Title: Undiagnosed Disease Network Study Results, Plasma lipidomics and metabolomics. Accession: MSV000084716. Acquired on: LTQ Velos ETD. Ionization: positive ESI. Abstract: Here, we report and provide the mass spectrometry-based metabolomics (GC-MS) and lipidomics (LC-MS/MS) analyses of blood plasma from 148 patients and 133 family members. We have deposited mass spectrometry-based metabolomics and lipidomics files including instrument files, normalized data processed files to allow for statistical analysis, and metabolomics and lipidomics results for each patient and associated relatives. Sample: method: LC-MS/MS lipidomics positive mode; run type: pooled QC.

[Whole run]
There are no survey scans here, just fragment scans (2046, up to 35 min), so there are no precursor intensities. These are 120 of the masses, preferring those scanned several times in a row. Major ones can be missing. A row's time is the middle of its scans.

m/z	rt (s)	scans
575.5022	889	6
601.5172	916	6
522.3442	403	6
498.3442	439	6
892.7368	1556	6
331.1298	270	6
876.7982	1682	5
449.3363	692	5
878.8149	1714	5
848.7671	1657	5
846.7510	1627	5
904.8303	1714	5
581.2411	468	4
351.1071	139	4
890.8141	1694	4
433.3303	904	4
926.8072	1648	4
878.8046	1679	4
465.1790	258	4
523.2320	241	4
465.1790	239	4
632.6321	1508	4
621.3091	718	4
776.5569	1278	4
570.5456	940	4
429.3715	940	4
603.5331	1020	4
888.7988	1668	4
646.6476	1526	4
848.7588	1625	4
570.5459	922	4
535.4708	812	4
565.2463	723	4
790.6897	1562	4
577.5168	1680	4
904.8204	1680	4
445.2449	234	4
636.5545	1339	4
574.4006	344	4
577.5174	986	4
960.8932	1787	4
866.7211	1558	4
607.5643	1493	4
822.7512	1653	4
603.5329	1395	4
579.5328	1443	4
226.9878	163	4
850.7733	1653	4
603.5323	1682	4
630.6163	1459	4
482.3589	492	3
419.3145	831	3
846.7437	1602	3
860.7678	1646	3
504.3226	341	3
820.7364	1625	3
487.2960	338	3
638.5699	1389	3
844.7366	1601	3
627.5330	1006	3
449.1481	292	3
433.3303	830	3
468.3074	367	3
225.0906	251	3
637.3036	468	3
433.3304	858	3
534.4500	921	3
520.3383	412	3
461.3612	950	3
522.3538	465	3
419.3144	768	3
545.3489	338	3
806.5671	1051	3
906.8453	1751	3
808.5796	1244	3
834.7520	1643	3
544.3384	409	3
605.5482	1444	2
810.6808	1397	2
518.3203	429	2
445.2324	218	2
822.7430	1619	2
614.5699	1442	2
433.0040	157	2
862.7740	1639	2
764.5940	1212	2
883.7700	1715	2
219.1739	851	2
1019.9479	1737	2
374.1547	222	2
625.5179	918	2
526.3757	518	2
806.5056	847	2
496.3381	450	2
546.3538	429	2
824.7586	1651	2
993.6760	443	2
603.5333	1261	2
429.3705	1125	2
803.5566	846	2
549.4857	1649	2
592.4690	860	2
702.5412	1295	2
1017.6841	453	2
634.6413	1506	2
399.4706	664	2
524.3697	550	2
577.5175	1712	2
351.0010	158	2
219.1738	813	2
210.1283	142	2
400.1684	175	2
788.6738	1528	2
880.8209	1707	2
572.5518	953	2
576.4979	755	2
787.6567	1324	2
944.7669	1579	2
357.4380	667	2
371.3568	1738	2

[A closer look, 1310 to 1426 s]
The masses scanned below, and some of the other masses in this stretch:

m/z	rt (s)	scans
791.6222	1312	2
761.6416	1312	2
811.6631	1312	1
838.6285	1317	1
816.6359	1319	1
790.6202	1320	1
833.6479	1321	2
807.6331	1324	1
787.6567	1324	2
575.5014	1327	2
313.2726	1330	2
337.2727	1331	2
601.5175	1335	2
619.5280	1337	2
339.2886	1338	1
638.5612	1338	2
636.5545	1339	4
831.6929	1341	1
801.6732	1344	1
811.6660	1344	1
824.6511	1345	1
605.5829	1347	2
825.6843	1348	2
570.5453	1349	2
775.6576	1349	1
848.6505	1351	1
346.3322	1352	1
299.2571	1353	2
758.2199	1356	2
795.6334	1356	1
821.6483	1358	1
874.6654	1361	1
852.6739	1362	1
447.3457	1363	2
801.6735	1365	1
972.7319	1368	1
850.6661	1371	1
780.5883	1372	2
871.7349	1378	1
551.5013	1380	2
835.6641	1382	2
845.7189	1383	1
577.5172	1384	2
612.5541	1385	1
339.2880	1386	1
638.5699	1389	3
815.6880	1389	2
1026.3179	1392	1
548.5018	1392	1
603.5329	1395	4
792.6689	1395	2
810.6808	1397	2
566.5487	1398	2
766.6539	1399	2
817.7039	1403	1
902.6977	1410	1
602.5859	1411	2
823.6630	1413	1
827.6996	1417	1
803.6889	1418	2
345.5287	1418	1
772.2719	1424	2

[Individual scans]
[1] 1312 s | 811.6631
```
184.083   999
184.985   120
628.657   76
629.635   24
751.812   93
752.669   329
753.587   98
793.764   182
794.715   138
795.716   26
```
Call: Ion formula probably C47H92N2O6P+. A better scan would help confirm this.

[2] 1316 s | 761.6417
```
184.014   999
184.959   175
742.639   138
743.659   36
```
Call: Ion formula probably C43H88N2O6P+. The selected precursor is its M+2 isotope peak.

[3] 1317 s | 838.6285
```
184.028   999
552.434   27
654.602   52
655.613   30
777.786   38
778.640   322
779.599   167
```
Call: Ion formula probably C48H89NO8P+.
Annotated peaks: 654.602: C40H80NO5+; 184.028: C8H9O3P+•

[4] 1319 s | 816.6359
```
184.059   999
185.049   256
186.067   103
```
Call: Tentatively the lipid PC 38:2 (C46H88NO8P, [M+H]+). The selected precursor is its M+2 isotope peak.

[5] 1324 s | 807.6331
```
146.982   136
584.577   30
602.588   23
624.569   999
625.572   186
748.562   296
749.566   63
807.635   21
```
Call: Tentatively the lipid SM 40:2;O2 (C45H89N2O6P, [M+Na]+).
Annotated peaks: 807.635: precursor; 748.562: C42H80NNaO6P+ (C3H9N lost); 624.569: C40H75NNaO2+; 146.982: C2H5NaO4P+

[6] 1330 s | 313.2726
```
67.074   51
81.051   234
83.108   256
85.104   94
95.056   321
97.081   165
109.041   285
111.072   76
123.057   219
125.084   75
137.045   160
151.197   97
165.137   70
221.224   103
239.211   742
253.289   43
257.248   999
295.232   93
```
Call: Ion formula probably C19H37O3+. Some main peaks are unassigned, so the spectrum may be mixed.

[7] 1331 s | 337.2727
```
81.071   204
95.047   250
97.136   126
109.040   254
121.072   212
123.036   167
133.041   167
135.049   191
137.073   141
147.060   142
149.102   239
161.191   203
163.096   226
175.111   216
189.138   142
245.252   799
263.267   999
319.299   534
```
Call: Ion formula probably C21H37O3+. Some main peaks are unassigned, so the spectrum may be mixed.

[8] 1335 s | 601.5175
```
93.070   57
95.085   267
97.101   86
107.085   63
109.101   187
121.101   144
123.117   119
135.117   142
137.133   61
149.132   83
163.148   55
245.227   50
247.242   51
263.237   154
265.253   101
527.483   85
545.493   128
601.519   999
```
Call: Ion formula probably C39H69O4+.
Annotated peaks: 601.519: precursor; 545.493: C36H65O3+ (C3H4O lost); 527.483: C36H63O2+ (C3H6O2 lost); 265.253: C18H33O+; 263.237: C18H31O+; 247.242: C18H31+; 245.227: C18H29+; 163.148: C12H19+; 149.132: C11H17+; 137.133: C10H17+; 135.117: C10H15+; 123.117: C9H15+; 121.101: C9H13+; 109.101: C8H13+; 107.085: C8H11+; 97.101: C7H13+; 95.085: C7H11+; 93.070: C7H9+

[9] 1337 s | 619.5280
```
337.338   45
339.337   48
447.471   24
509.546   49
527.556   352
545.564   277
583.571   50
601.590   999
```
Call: Reads as inorganic or metal-containing ion.

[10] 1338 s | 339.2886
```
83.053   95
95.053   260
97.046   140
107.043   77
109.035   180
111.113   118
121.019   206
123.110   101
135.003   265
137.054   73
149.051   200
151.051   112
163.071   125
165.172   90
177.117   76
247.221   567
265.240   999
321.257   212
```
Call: The ion is C21H39O3+. A better scan would help confirm this. Some main peaks are unassigned, so the spectrum may be mixed.

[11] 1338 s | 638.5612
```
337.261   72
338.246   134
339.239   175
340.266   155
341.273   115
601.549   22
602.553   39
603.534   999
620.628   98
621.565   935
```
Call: Ion formula probably C39H74NO5+. The selected precursor is its M+2 isotope peak.

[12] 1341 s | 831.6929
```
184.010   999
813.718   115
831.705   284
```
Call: Ion formula probably C47H96N2O7P+. A better scan would help confirm this. Some main peaks are unassigned, so the spectrum may be mixed.

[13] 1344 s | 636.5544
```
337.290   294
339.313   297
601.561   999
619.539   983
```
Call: Ion formula probably C39H74NO5+. A better scan would help confirm this. Some main peaks are unassigned, so the spectrum may be mixed.

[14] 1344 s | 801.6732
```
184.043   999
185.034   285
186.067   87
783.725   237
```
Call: Tentatively the lipid SM 41:2;O2 (C46H91N2O6P, [M+H]+). The selected precursor is its M+2 isotope peak.

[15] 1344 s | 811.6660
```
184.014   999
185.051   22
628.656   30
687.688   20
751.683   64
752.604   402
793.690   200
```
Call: Ion formula probably C47H92N2O6P+. A better scan would help confirm this.

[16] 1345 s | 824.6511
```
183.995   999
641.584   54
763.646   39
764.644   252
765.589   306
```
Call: Likely formula C48H90NO7P ([M+H]+, ion C48H91NO7P+). A better scan would help confirm this.
Annotated peaks: 764.644: C47H89O5P+•

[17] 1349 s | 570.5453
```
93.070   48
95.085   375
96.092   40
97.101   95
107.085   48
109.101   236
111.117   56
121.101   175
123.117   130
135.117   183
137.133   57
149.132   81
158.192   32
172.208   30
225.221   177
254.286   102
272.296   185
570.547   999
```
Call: Ion formula probably C35H72NO4+. A better scan would help confirm this.
Annotated peaks: 570.547: precursor; 225.221: C15H29O+; 149.132: C11H17+; 137.133: C10H17+; 135.117: C10H15+; 123.117: C9H15+; 121.101: C9H13+; 111.117: C8H15+; 109.101: C8H13+; 107.085: C8H11+; 97.101: C7H13+; 95.085: C7H11+; 93.070: C7H9+

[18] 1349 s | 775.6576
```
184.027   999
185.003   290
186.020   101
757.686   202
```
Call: Ion formula probably C44H90N2O6P+. The selected precursor is its M+2 isotope peak.

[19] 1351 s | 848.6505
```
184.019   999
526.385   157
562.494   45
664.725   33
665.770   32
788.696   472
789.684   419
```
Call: Ion formula probably C50H91NO7P+. A better scan would help confirm this. Some main peaks are unassigned, so the spectrum may be mixed.

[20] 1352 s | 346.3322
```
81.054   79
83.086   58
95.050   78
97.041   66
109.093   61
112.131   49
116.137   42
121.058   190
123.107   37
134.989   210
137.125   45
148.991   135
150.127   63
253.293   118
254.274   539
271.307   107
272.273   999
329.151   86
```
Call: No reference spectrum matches. No confident formula. By mass alone: 83.086 C6H11+.

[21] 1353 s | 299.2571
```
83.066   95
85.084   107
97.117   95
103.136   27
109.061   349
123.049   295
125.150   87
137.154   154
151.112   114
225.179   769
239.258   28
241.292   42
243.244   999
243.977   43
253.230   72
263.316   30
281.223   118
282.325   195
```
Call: The ion is C18H35O3+. A better scan would help confirm this. Some main peaks are unassigned, so the spectrum may be mixed.

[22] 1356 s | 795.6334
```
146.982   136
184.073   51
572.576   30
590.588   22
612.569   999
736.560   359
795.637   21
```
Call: Likely formula C44H89N2O6P ([M+Na]+, ion C44H89N2NaO6P+). Class: Sphingolipids.
Annotated peaks: 795.637: precursor; 736.560: C41H80NNaO6P+ (C3H9N lost); 612.569: C39H75NNaO2+; 146.982: C2H5NaO4P+

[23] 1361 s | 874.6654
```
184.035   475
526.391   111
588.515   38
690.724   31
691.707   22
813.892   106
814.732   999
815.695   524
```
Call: Ion formula probably C52H93NO7P+. A better scan would help confirm this. Some main peaks are unassigned, so the spectrum may be mixed.

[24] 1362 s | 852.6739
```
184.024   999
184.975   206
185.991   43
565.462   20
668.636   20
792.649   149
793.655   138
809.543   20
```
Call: Ion formula probably C50H93NO7P+. The selected precursor is its M+2 isotope peak.

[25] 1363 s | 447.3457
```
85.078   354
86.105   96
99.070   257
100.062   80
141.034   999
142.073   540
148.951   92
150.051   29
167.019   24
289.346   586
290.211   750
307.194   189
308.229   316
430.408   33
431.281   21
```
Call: Ion formula probably C28H47O4+. Some main peaks are unassigned, so the spectrum may be mixed.

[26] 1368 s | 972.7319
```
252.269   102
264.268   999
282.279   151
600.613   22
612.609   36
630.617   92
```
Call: Likely formula C54H101NO13 ([M+H]+, ion C54H102NO13+). Class: Sphingolipids.
Annotated peaks: 630.617: C42H80NO2+; 282.279: C18H36NO+; 264.268: C18H34N+; 252.269: C17H34N+

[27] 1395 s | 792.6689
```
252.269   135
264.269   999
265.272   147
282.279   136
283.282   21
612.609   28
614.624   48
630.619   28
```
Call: Tentatively the lipid HexCer 42:2;O2 (C48H91NO8, [M+H-H2O]+).
Annotated peaks: 614.624: C42H80NO+; 282.279: C18H36NO+; 264.269: C18H34N+; 252.269: C17H34N+

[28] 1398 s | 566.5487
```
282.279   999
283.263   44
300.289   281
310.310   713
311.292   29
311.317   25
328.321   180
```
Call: Likely formula C36H71NO3 ([M+H]+, ion C36H72NO3+).
Annotated peaks: 328.321: C20H42NO2+; 310.310: C20H40NO+; 300.289: C18H38NO2+; 283.263: C18H35O2+; 282.279: C18H36NO+
Possible structures for C36H71NO3 [M+H]+ (probability): N-hexadecanoyl-N-(2-hydroxyethyl)octadecanamide, CCCCCCCCCCCCCCCCCC(=O)N(CCO)C(=O)CCCCCCCCCCCCCCC (0.06); CCCCCCCCCCCCCCCCCC(=O)NCCOC(=O)CCCCCCCCCCCCCCC (in silico) (0.03); CCCCCCCCCCCCCCCCCC(=O)OCCNC(=O)CCCCCCCCCCCCCCC (in silico) (0.03); something else (0.88)

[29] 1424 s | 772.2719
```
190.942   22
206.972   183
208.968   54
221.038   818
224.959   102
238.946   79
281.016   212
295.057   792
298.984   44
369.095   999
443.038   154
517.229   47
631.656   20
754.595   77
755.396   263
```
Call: Reads as siloxane background ion. A better scan would help confirm this.

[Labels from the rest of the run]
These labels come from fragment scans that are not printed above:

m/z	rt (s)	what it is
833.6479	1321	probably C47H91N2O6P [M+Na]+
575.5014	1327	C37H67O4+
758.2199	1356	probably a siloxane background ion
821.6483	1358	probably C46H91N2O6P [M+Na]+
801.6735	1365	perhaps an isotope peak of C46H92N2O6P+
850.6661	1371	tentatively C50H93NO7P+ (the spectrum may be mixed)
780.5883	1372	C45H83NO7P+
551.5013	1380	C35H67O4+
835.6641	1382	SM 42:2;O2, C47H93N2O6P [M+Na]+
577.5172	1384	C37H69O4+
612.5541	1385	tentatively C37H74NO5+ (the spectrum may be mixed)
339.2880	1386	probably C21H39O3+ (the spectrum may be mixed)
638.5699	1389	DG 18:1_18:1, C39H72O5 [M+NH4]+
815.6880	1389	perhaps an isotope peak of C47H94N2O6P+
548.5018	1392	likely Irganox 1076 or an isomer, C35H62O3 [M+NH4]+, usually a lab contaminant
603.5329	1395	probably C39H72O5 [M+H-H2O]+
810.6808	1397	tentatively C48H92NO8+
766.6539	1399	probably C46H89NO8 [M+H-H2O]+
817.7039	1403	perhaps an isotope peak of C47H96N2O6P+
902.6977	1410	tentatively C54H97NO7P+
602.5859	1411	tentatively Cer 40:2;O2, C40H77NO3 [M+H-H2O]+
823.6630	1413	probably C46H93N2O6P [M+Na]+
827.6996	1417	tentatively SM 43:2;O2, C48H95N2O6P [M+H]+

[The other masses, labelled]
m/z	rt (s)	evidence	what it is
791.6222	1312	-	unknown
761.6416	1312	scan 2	perhaps an isotope peak of C43H88N2O6P+
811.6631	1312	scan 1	tentatively C47H92N2O6P+
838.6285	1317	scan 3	tentatively C48H89NO8P+
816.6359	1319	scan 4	perhaps an isotope peak of C46H89NO8P+
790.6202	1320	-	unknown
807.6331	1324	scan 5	tentatively SM 40:2;O2, C45H89N2O6P [M+Na]+
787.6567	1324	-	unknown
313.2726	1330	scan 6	tentatively C19H37O3+ (the spectrum may be mixed)
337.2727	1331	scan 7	tentatively C21H37O3+ (the spectrum may be mixed)
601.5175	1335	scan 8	tentatively C39H69O4+
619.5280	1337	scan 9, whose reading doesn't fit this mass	unknown
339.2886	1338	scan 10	probably C21H39O3+ (the spectrum may be mixed)
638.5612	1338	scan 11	perhaps an isotope peak of C39H74NO5+
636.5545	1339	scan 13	tentatively C39H74NO5+ (the spectrum may be mixed)
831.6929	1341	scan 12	tentatively C47H96N2O7P+ (the spectrum may be mixed)
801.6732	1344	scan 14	perhaps an isotope peak of C46H92N2O6P+
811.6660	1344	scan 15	tentatively C47H92N2O6P+
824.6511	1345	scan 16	probably C48H90NO7P [M+H]+
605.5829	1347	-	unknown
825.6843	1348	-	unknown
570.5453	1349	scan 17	tentatively C35H72NO4+
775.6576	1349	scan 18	perhaps an isotope peak of C44H90N2O6P+
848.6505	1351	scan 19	tentatively C50H91NO7P+ (the spectrum may be mixed)
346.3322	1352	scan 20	unknown
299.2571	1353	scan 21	probably C18H35O3+ (the spectrum may be mixed)
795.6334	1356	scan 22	probably C44H89N2O6P [M+Na]+
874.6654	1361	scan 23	tentatively C52H93NO7P+ (the spectrum may be mixed)
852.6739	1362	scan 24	perhaps an isotope peak of C50H93NO7P+
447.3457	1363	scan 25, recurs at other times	tentatively C28H47O4+ (the spectrum may be mixed) (perhaps background, or a peak's tail)
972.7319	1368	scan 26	probably C54H101NO13 [M+H]+
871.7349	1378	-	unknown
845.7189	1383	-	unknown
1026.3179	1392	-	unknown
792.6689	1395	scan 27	tentatively HexCer 42:2;O2, C48H91NO8 [M+H-H2O]+
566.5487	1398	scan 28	probably C36H71NO3 [M+H]+
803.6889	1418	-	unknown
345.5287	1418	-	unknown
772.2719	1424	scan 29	probably a siloxane background ion